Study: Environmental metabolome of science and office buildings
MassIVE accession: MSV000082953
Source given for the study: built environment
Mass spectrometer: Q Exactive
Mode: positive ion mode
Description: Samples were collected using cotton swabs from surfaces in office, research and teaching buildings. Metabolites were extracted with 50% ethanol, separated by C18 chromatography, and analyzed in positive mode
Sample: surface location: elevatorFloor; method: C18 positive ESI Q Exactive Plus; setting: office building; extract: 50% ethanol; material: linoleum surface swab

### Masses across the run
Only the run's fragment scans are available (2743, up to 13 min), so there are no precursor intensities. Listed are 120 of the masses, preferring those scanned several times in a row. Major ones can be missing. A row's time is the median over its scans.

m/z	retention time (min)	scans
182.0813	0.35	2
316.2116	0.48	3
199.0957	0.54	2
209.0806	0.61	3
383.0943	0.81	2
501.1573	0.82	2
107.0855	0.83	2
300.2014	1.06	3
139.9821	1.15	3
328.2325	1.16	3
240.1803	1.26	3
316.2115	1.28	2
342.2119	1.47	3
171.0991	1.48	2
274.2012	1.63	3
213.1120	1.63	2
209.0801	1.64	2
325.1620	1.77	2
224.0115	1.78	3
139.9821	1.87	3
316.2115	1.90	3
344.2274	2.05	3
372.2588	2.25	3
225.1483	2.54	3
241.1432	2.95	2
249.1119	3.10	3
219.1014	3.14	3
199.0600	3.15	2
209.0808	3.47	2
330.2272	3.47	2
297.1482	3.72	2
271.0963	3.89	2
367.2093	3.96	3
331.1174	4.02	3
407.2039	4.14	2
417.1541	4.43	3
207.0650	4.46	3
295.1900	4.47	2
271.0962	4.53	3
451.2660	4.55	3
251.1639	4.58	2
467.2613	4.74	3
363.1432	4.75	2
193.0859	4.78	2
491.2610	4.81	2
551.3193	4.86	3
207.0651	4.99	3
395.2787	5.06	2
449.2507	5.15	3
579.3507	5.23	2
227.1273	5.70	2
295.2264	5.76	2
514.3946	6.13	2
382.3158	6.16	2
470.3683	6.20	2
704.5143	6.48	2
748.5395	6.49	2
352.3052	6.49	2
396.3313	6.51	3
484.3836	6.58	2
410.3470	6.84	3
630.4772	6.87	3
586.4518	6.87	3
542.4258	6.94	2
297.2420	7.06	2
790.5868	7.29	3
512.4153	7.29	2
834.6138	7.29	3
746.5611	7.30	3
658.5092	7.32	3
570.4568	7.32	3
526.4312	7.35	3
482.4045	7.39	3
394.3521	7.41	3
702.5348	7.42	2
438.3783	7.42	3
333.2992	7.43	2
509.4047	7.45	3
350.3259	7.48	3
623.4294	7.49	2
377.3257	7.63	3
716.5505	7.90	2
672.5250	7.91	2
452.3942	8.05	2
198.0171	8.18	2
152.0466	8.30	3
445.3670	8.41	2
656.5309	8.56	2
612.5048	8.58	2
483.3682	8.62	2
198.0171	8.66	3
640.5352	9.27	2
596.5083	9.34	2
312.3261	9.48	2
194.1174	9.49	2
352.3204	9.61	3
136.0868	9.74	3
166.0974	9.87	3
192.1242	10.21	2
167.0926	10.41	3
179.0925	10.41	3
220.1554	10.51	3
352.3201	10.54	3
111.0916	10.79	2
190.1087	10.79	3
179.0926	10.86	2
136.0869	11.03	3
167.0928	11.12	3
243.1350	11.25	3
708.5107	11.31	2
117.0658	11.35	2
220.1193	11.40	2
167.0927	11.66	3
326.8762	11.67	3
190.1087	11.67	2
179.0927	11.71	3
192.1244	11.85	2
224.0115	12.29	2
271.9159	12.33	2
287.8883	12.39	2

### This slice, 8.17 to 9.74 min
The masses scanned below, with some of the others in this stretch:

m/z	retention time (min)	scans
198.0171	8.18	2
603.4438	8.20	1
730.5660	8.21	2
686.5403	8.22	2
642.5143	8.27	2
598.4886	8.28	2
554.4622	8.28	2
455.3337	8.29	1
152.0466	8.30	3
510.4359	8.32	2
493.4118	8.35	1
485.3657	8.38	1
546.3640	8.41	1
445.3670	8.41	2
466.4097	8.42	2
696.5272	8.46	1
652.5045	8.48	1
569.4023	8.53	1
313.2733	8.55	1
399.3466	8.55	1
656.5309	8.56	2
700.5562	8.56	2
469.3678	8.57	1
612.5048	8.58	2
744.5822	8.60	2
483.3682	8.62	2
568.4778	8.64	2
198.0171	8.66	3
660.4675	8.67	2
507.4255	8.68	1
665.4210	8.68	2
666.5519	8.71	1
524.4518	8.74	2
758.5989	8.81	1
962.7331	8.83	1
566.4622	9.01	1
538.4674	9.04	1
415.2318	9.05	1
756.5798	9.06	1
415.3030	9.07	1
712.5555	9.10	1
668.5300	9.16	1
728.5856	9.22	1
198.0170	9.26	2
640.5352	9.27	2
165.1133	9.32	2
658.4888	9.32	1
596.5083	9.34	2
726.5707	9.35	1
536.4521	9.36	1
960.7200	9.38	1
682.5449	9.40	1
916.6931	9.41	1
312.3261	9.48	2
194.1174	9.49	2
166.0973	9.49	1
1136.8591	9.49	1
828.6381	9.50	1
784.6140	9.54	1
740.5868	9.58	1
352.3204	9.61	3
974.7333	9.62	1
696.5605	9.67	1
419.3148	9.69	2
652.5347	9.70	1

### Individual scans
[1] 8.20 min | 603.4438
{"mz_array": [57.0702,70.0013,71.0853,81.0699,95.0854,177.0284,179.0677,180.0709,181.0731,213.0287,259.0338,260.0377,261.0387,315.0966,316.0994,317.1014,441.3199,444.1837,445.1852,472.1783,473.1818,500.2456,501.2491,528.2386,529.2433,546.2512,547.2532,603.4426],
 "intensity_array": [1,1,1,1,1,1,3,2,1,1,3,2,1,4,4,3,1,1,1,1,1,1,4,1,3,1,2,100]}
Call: The ion is C31H64NaO9+. Another ion of the same compound would help confirm this.

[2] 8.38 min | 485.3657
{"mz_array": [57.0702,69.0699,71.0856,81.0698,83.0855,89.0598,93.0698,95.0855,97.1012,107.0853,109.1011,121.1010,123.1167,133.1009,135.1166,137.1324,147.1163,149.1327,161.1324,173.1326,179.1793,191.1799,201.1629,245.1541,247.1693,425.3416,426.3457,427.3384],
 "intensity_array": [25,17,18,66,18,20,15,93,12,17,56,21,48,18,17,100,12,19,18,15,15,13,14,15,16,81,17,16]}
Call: Low-mass fragments fit 173.1326 C13H17+, 161.1324 C12H17+, 149.1327 C11H17+, 147.1163 C11H15+, 137.1324 C10H17+, 135.1166 C10H15+, 133.1009 C10H13+, 123.1167 C9H15+, 121.1010 C9H13+, 109.1011 C8H13+, 107.0853 C8H11+, 97.1012 C7H13+, 95.0855 C7H11+, 93.0698 C7H9+, 89.0598 C4H9O2+, 83.0855 C6H11+, 81.0698 C6H9+, 71.0856 C5H11+, 69.0699 C5H9+, 57.0702 C4H9+. Often a marker: 89.0598 (polyethylene glycol unit); isomers are possible.

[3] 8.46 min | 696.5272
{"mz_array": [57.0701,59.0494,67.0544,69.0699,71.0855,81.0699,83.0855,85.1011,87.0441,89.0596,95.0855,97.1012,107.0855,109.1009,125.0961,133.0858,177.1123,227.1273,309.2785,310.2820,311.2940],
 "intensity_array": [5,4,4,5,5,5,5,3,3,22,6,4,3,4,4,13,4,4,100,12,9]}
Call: Tentatively CCCCCCCCC=CCCCCCCCC(=O)OCCOCCOCCOCCOCCOCCOCCOCCOCCO or a related isomer (C36H70O11, [M+NH4]+). (p = 0.63). Class: Fatty Acyls.
Peak assignments:
- m/z 57.0701 C4H9+
- m/z 59.0494 C3H7O+
- m/z 69.0699 C5H9+
- m/z 71.0855 C5H11+
- m/z 81.0699 C6H9+
- m/z 83.0855 C6H11+
- m/z 89.0596 C4H9O2+
- m/z 95.0855 C7H11+
- m/z 97.1012 C7H13+
- m/z 109.1009 C8H13+
- m/z 133.0858 C6H13O3+
- m/z 227.1273 C12H19O4+
- m/z 309.2785 C20H37O2+
- m/z 311.2940 C20H39O2+

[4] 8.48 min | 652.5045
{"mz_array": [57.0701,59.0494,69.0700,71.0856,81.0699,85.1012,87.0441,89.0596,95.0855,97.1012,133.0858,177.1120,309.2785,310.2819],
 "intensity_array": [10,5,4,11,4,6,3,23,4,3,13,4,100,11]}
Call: Low-mass fragments fit 133.0858 C6H13O3+, 89.0596 C4H9O2+, 85.1012 C6H13+, 71.0856 C5H11+, 57.0701 C4H9+. Often a marker: 89.0596 (polyethylene glycol unit); isomers are possible.

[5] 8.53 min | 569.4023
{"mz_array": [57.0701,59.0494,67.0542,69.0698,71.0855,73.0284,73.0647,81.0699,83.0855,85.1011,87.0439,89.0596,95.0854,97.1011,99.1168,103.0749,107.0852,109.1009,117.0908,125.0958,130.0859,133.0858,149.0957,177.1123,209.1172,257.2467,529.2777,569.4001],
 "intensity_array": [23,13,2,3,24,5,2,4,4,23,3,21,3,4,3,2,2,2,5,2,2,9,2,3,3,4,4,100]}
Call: Ranked ion formulas (unconfirmed): C32H57O8+ 0.23. Low-mass fragments fit 149.0957 C10H13O+, 133.0858 C6H13O3+, 130.0859 C6H12NO2+, 125.0958 C8H13O+, 117.0908 C6H13O2+, 109.1009 C8H13+, 107.0852 C8H11+, 103.0749 C5H11O2+, 99.1168 C7H15+, 97.1011 C7H13+, 95.0854 C7H11+, 89.0596 C4H9O2+, 87.0439 C4H7O2+, 85.1011 C6H13+, 83.0855 C6H11+, 81.0699 C6H9+, 73.0647 C4H9O+, 73.0284 C3H5O2+, 71.0855 C5H11+, 69.0698 C5H9+, 67.0542 C5H7+, 59.0494 C3H7O+, 57.0701 C4H9+. Often a marker: 133.0858 (polyethylene glycol unit), 89.0596 (polyethylene glycol unit); isomers are possible.

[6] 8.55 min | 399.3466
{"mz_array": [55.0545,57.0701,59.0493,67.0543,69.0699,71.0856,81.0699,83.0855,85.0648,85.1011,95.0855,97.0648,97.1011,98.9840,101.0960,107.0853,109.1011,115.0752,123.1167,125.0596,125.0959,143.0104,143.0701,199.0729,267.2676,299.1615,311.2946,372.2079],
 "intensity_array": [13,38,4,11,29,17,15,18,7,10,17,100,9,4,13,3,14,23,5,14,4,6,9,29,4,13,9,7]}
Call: C24H47O4+; most likely C24H46O4 as [M+H]+. No structure assigned. (p = 0.84).
Peak assignments:
- m/z 55.0545 C4H7+
- m/z 57.0701 C4H9+
- m/z 59.0493 C3H7O+
- m/z 67.0543 C5H7+
- m/z 69.0699 C5H9+
- m/z 71.0856 C5H11+
- m/z 81.0699 C6H9+
- m/z 83.0855 C6H11+
- m/z 85.0648 C5H9O+
- m/z 85.1011 C6H13+
- m/z 95.0855 C7H11+
- m/z 97.0648 C6H9O+
- m/z 97.1011 C7H13+
- m/z 101.0960 C6H13O+
- m/z 109.1011 C8H13+
- m/z 115.0752 C6H11O2+
- m/z 123.1167 C9H15+
- m/z 125.0596 C7H9O2+
- m/z 143.0701 C7H11O3+
- m/z 311.2946 C20H39O2+ (C4H8O2 lost)

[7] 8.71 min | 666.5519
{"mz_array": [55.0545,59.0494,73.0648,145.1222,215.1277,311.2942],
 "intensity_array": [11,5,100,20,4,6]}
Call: Ranked ion formulas (unconfirmed): C36H76NO9+ 0.57. If right, neutral C36H72O9, [M+NH4]+. If C36H76NO9+: fragments: 311.2942 C20H39O2+, 145.1222 C8H17O2+, 73.0648 C4H9O+, 59.0494 C3H7O+, 55.0545 C4H7+.

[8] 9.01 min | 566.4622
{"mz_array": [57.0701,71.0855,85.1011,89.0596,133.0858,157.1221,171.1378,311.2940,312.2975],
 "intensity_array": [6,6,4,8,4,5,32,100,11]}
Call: Tentatively CCCCCCCCCCCCCCCCCC(=O)OCCOCCOCCOCCOCCOCCO or a related isomer (C30H60O8, [M+NH4]+). (p = 0.52). Class: Fatty Acyls.
Peak assignments:
- m/z 57.0701 C4H9+
- m/z 71.0855 C5H11+
- m/z 85.1011 C6H13+
- m/z 157.1221 C9H17O2+
- m/z 171.1378 C10H19O2+
- m/z 311.2940 C20H39O2+

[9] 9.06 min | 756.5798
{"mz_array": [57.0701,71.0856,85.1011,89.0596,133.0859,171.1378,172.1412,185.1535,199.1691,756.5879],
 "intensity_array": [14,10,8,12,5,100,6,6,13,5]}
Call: Low-mass fragments fit 171.1378 C10H19O2+, 89.0596 C4H9O2+, 85.1011 C6H13+, 71.0856 C5H11+, 57.0701 C4H9+.

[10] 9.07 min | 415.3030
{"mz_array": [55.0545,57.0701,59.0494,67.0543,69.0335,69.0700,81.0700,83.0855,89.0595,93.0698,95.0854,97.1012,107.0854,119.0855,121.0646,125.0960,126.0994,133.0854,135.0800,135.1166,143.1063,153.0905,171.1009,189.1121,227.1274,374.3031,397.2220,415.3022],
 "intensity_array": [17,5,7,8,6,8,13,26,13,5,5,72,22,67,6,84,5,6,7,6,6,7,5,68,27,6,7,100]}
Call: Low-mass fragments fit 143.1063 C8H15O2+, 135.1166 C10H15+, 135.0800 C9H11O+, 133.0854 C6H13O3+, 125.0960 C8H13O+, 121.0646 C8H9O+, 119.0855 C9H11+, 107.0854 C8H11+, 97.1012 C7H13+, 95.0854 C7H11+, 93.0698 C7H9+, 89.0595 C4H9O2+, 83.0855 C6H11+, 81.0700 C6H9+, 69.0700 C5H9+, 69.0335 C4H5O+, 67.0543 C5H7+, 59.0494 C3H7O+, 57.0701 C4H9+, 55.0545 C4H7+. Often a marker: 89.0595 (polyethylene glycol unit); isomers are possible.

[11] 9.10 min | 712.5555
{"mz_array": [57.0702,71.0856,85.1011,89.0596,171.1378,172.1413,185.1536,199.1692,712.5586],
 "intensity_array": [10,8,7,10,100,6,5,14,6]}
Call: Ranked ion formulas (unconfirmed): C37H78NO11+ 0.29. Low-mass fragments fit 171.1378 C10H19O2+, 89.0596 C4H9O2+, 85.1011 C6H13+, 71.0856 C5H11+, 57.0702 C4H9+.

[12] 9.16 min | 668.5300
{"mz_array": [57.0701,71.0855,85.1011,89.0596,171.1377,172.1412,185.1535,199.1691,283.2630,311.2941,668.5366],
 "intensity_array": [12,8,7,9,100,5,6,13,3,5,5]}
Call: Ranked ion formulas (unconfirmed): C35H74NO10+ 0.26. Low-mass fragments fit 171.1377 C10H19O2+, 89.0596 C4H9O2+, 85.1011 C6H13+, 71.0855 C5H11+, 57.0701 C4H9+.

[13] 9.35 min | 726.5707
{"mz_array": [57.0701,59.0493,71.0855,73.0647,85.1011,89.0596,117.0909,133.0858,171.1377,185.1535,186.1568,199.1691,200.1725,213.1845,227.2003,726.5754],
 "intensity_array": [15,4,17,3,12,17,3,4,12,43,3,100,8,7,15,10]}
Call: Tentatively CCCCCCCCCCOCCOCCOCCOCCOCCOCCOCCOCCOCCOC(=O)CCCCCCCCC or a related isomer (C38H76O11, [M+NH4]+). (p = 0.62).
Peak assignments:
- m/z 57.0701 C4H9+
- m/z 59.0493 C3H7O+
- m/z 71.0855 C5H11+
- m/z 85.1011 C6H13+
- m/z 171.1377 C10H19O2+
- m/z 185.1535 C11H21O2+
- m/z 199.1691 C12H23O2+
- m/z 213.1845 C13H25O2+
- m/z 227.2003 C14H27O2+
- m/z 726.5754 C38H80NO11+ (precursor)

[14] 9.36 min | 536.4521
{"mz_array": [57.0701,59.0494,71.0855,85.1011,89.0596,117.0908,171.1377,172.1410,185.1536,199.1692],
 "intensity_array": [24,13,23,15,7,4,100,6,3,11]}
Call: Ranked ion formulas (unconfirmed): C29H62NO7+ 0.78. If right, neutral C29H58O7, [M+NH4]+. If C29H62NO7+: peaks explained: 199.1692 C12H23O2+, 171.1377 C10H19O2+, 85.1011 C6H13+, 71.0855 C5H11+, 59.0494 C3H7O+, 57.0701 C4H9+.

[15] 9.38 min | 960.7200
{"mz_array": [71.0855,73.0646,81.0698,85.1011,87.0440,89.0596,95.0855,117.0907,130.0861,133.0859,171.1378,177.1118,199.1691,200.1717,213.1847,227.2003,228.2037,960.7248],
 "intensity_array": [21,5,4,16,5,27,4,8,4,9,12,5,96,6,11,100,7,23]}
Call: Low-mass fragments fit 171.1378 C10H19O2+, 133.0859 C6H13O3+, 117.0907 C6H13O2+, 89.0596 C4H9O2+, 87.0440 C4H7O2+, 85.1011 C6H13+, 73.0646 C4H9O+, 71.0855 C5H11+. Often a marker: 89.0596 (polyethylene glycol unit); isomers are possible.

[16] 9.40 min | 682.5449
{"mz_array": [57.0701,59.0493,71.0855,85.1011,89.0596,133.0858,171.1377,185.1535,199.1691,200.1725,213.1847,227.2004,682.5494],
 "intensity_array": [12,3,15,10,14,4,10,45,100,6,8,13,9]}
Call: Ranked ion formulas (unconfirmed): C36H76NO10+ 0.27. Low-mass fragments fit 171.1377 C10H19O2+, 89.0596 C4H9O2+, 85.1011 C6H13+, 71.0855 C5H11+, 57.0701 C4H9+.

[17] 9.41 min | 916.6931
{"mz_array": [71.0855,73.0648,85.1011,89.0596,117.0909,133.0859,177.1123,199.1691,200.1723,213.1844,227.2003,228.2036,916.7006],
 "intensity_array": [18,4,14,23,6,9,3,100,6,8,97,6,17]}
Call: Low-mass fragments fit 133.0859 C6H13O3+, 117.0909 C6H13O2+, 89.0596 C4H9O2+, 85.1011 C6H13+, 71.0855 C5H11+. Often a marker: 89.0596 (polyethylene glycol unit); isomers are possible.

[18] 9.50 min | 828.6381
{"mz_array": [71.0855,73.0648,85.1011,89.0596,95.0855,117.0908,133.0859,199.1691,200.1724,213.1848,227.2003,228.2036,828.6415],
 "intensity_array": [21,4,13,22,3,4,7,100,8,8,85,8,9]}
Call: Low-mass fragments fit 133.0859 C6H13O3+, 89.0596 C4H9O2+, 85.1011 C6H13+, 71.0855 C5H11+. Often a marker: 89.0596 (polyethylene glycol unit); isomers are possible.

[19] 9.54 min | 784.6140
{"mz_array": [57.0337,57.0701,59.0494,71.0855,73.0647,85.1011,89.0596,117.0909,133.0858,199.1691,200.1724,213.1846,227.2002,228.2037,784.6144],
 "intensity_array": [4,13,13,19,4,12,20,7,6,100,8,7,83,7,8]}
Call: Low-mass fragments fit 133.0858 C6H13O3+, 117.0909 C6H13O2+, 89.0596 C4H9O2+, 85.1011 C6H13+, 71.0855 C5H11+, 59.0494 C3H7O+, 57.0701 C4H9+. Often a marker: 89.0596 (polyethylene glycol unit); isomers are possible.

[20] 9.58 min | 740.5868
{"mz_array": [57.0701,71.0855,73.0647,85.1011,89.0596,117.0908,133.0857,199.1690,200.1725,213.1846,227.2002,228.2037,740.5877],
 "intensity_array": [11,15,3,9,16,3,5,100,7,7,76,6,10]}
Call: Ion formula probably C39H82NO11+. This scan alone may not settle the call. (p = 0.73).
Peak assignments:
- m/z 57.0701 C4H9+
- m/z 71.0855 C5H11+
- m/z 85.1011 C6H13+
- m/z 199.1690 C12H23O2+
- m/z 213.1846 C13H25O2+
- m/z 227.2002 C14H27O2+
- m/z 740.5877 C39H82NO11+ (precursor)
Structure candidates for C39H78O11 [M+NH4]+, most likely first:
- CCCCCCCCCCCCCOCCOCCOCCOCCOCCOCCOCCOCCOCCOC(=O)C(CC)CCCC, p=24%
- not listed, p=76%

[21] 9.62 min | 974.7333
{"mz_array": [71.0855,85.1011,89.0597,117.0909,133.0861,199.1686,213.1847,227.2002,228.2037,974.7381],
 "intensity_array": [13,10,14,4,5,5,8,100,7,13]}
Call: Low-mass fragments fit 89.0597 C4H9O2+, 85.1011 C6H13+, 71.0855 C5H11+.

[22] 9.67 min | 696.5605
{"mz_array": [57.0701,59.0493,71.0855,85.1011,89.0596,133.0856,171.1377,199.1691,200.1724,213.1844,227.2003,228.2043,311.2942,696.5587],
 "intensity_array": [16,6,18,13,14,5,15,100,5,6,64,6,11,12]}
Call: Ranked ion formulas (unconfirmed): C37H78NO10+ 0.66. If right, neutral C37H74O10, [M+NH4]+. If C37H78NO10+: assigned product ions: 311.2942 C20H39O2+, 227.2003 C14H27O2+, 213.1844 C13H25O2+, 199.1691 C12H23O2+, 171.1377 C10H19O2+, 85.1011 C6H13+, 71.0855 C5H11+, 59.0493 C3H7O+, 57.0701 C4H9+.

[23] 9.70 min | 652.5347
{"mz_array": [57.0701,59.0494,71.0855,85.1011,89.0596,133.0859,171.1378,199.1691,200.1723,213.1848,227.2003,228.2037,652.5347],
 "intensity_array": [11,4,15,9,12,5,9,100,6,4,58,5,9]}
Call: Ranked ion formulas (unconfirmed): C35H74NO9+ 0.36. Low-mass fragments fit 171.1378 C10H19O2+, 89.0596 C4H9O2+, 85.1011 C6H13+, 71.0855 C5H11+, 57.0701 C4H9+.

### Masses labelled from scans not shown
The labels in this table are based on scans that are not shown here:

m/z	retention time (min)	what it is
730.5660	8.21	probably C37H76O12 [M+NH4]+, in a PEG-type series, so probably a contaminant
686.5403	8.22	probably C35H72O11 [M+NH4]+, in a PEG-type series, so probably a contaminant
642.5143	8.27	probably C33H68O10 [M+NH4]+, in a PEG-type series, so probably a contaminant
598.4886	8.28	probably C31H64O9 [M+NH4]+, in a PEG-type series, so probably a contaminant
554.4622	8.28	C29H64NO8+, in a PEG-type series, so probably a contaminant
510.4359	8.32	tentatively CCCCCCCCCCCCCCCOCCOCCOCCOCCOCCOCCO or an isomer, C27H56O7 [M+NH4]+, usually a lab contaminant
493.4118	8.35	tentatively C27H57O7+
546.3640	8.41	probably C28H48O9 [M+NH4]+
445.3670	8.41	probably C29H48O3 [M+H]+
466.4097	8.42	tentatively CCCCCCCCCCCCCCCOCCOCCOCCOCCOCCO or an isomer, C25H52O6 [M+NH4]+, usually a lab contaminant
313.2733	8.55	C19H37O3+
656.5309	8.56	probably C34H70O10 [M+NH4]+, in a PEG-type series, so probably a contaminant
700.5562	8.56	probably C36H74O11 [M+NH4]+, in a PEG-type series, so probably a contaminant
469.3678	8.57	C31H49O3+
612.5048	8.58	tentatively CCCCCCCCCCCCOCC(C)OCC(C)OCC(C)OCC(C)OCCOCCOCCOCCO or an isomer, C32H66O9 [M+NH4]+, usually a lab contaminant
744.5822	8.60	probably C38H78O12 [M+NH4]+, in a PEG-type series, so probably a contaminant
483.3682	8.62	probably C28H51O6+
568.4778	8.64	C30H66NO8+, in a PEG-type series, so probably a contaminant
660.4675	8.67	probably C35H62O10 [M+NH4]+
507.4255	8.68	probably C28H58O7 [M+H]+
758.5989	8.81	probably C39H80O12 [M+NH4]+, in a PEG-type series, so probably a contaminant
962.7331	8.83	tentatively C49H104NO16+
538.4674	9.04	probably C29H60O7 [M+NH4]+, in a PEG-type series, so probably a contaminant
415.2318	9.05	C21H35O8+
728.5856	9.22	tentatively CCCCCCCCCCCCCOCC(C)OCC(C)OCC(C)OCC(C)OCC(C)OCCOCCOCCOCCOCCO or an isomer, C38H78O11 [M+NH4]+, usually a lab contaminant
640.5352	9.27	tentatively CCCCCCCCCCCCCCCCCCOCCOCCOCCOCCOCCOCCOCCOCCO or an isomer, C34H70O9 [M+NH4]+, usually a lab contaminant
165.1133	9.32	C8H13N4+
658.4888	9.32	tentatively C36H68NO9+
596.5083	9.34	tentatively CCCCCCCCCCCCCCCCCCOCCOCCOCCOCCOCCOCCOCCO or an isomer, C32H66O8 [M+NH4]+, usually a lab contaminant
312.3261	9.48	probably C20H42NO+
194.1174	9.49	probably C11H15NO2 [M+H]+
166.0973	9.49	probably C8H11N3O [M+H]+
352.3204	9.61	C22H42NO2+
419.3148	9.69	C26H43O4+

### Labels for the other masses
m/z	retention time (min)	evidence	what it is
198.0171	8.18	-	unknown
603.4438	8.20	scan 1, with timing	probably [M+Na]+ of the molecule that gives 598.4886 (C31H64O9), in a PEG-type series, so probably a contaminant
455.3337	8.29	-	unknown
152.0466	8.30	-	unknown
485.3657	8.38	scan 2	unknown
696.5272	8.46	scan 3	tentatively CCCCCCCCC=CCCCCCCCC(=O)OCCOCCOCCOCCOCCOCCOCCOCCOCCO or an isomer, C36H70O11 [M+NH4]+, usually a lab contaminant
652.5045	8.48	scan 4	unknown
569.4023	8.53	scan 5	unknown
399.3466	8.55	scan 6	probably C24H46O4 [M+H]+
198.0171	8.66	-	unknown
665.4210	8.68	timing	probably [M+Na]+ of the molecule that gives 660.4675 (C35H62O10)
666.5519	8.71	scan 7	unknown
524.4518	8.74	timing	probably [M+NH4]+ of the molecule that gives 507.4255 (C28H58O7)
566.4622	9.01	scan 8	tentatively CCCCCCCCCCCCCCCCCC(=O)OCCOCCOCCOCCOCCOCCO or an isomer, C30H60O8 [M+NH4]+, usually a lab contaminant
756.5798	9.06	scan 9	unknown
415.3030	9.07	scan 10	unknown
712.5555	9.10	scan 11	unknown
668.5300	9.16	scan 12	unknown
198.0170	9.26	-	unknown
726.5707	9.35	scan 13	tentatively CCCCCCCCCCOCCOCCOCCOCCOCCOCCOCCOCCOCCOC(=O)CCCCCCCCC or an isomer, C38H76O11 [M+NH4]+, usually a lab contaminant
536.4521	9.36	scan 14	unknown
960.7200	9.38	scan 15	unknown
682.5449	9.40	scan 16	unknown
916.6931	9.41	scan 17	unknown
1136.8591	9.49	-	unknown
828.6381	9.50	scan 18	unknown
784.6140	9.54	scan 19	unknown
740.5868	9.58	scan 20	tentatively C39H82NO11+
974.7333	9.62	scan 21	unknown
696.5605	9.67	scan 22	unknown
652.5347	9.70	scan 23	unknown

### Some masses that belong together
- At 8.28 min, 2 masses probably come from one molecule, C31H64O9, in a PEG-type series, so probably a contaminant: 598.4886 [M+NH4]+ and 603.4438 [M+Na]+.
- At 8.67 min, 2 masses probably come from one molecule, C35H62O10: 660.4675 [M+NH4]+ and 665.4210 [M+Na]+.
- At 8.68 min, 2 masses probably come from one molecule, C28H58O7: 507.4255 [M+H]+ and 524.4518 [M+NH4]+.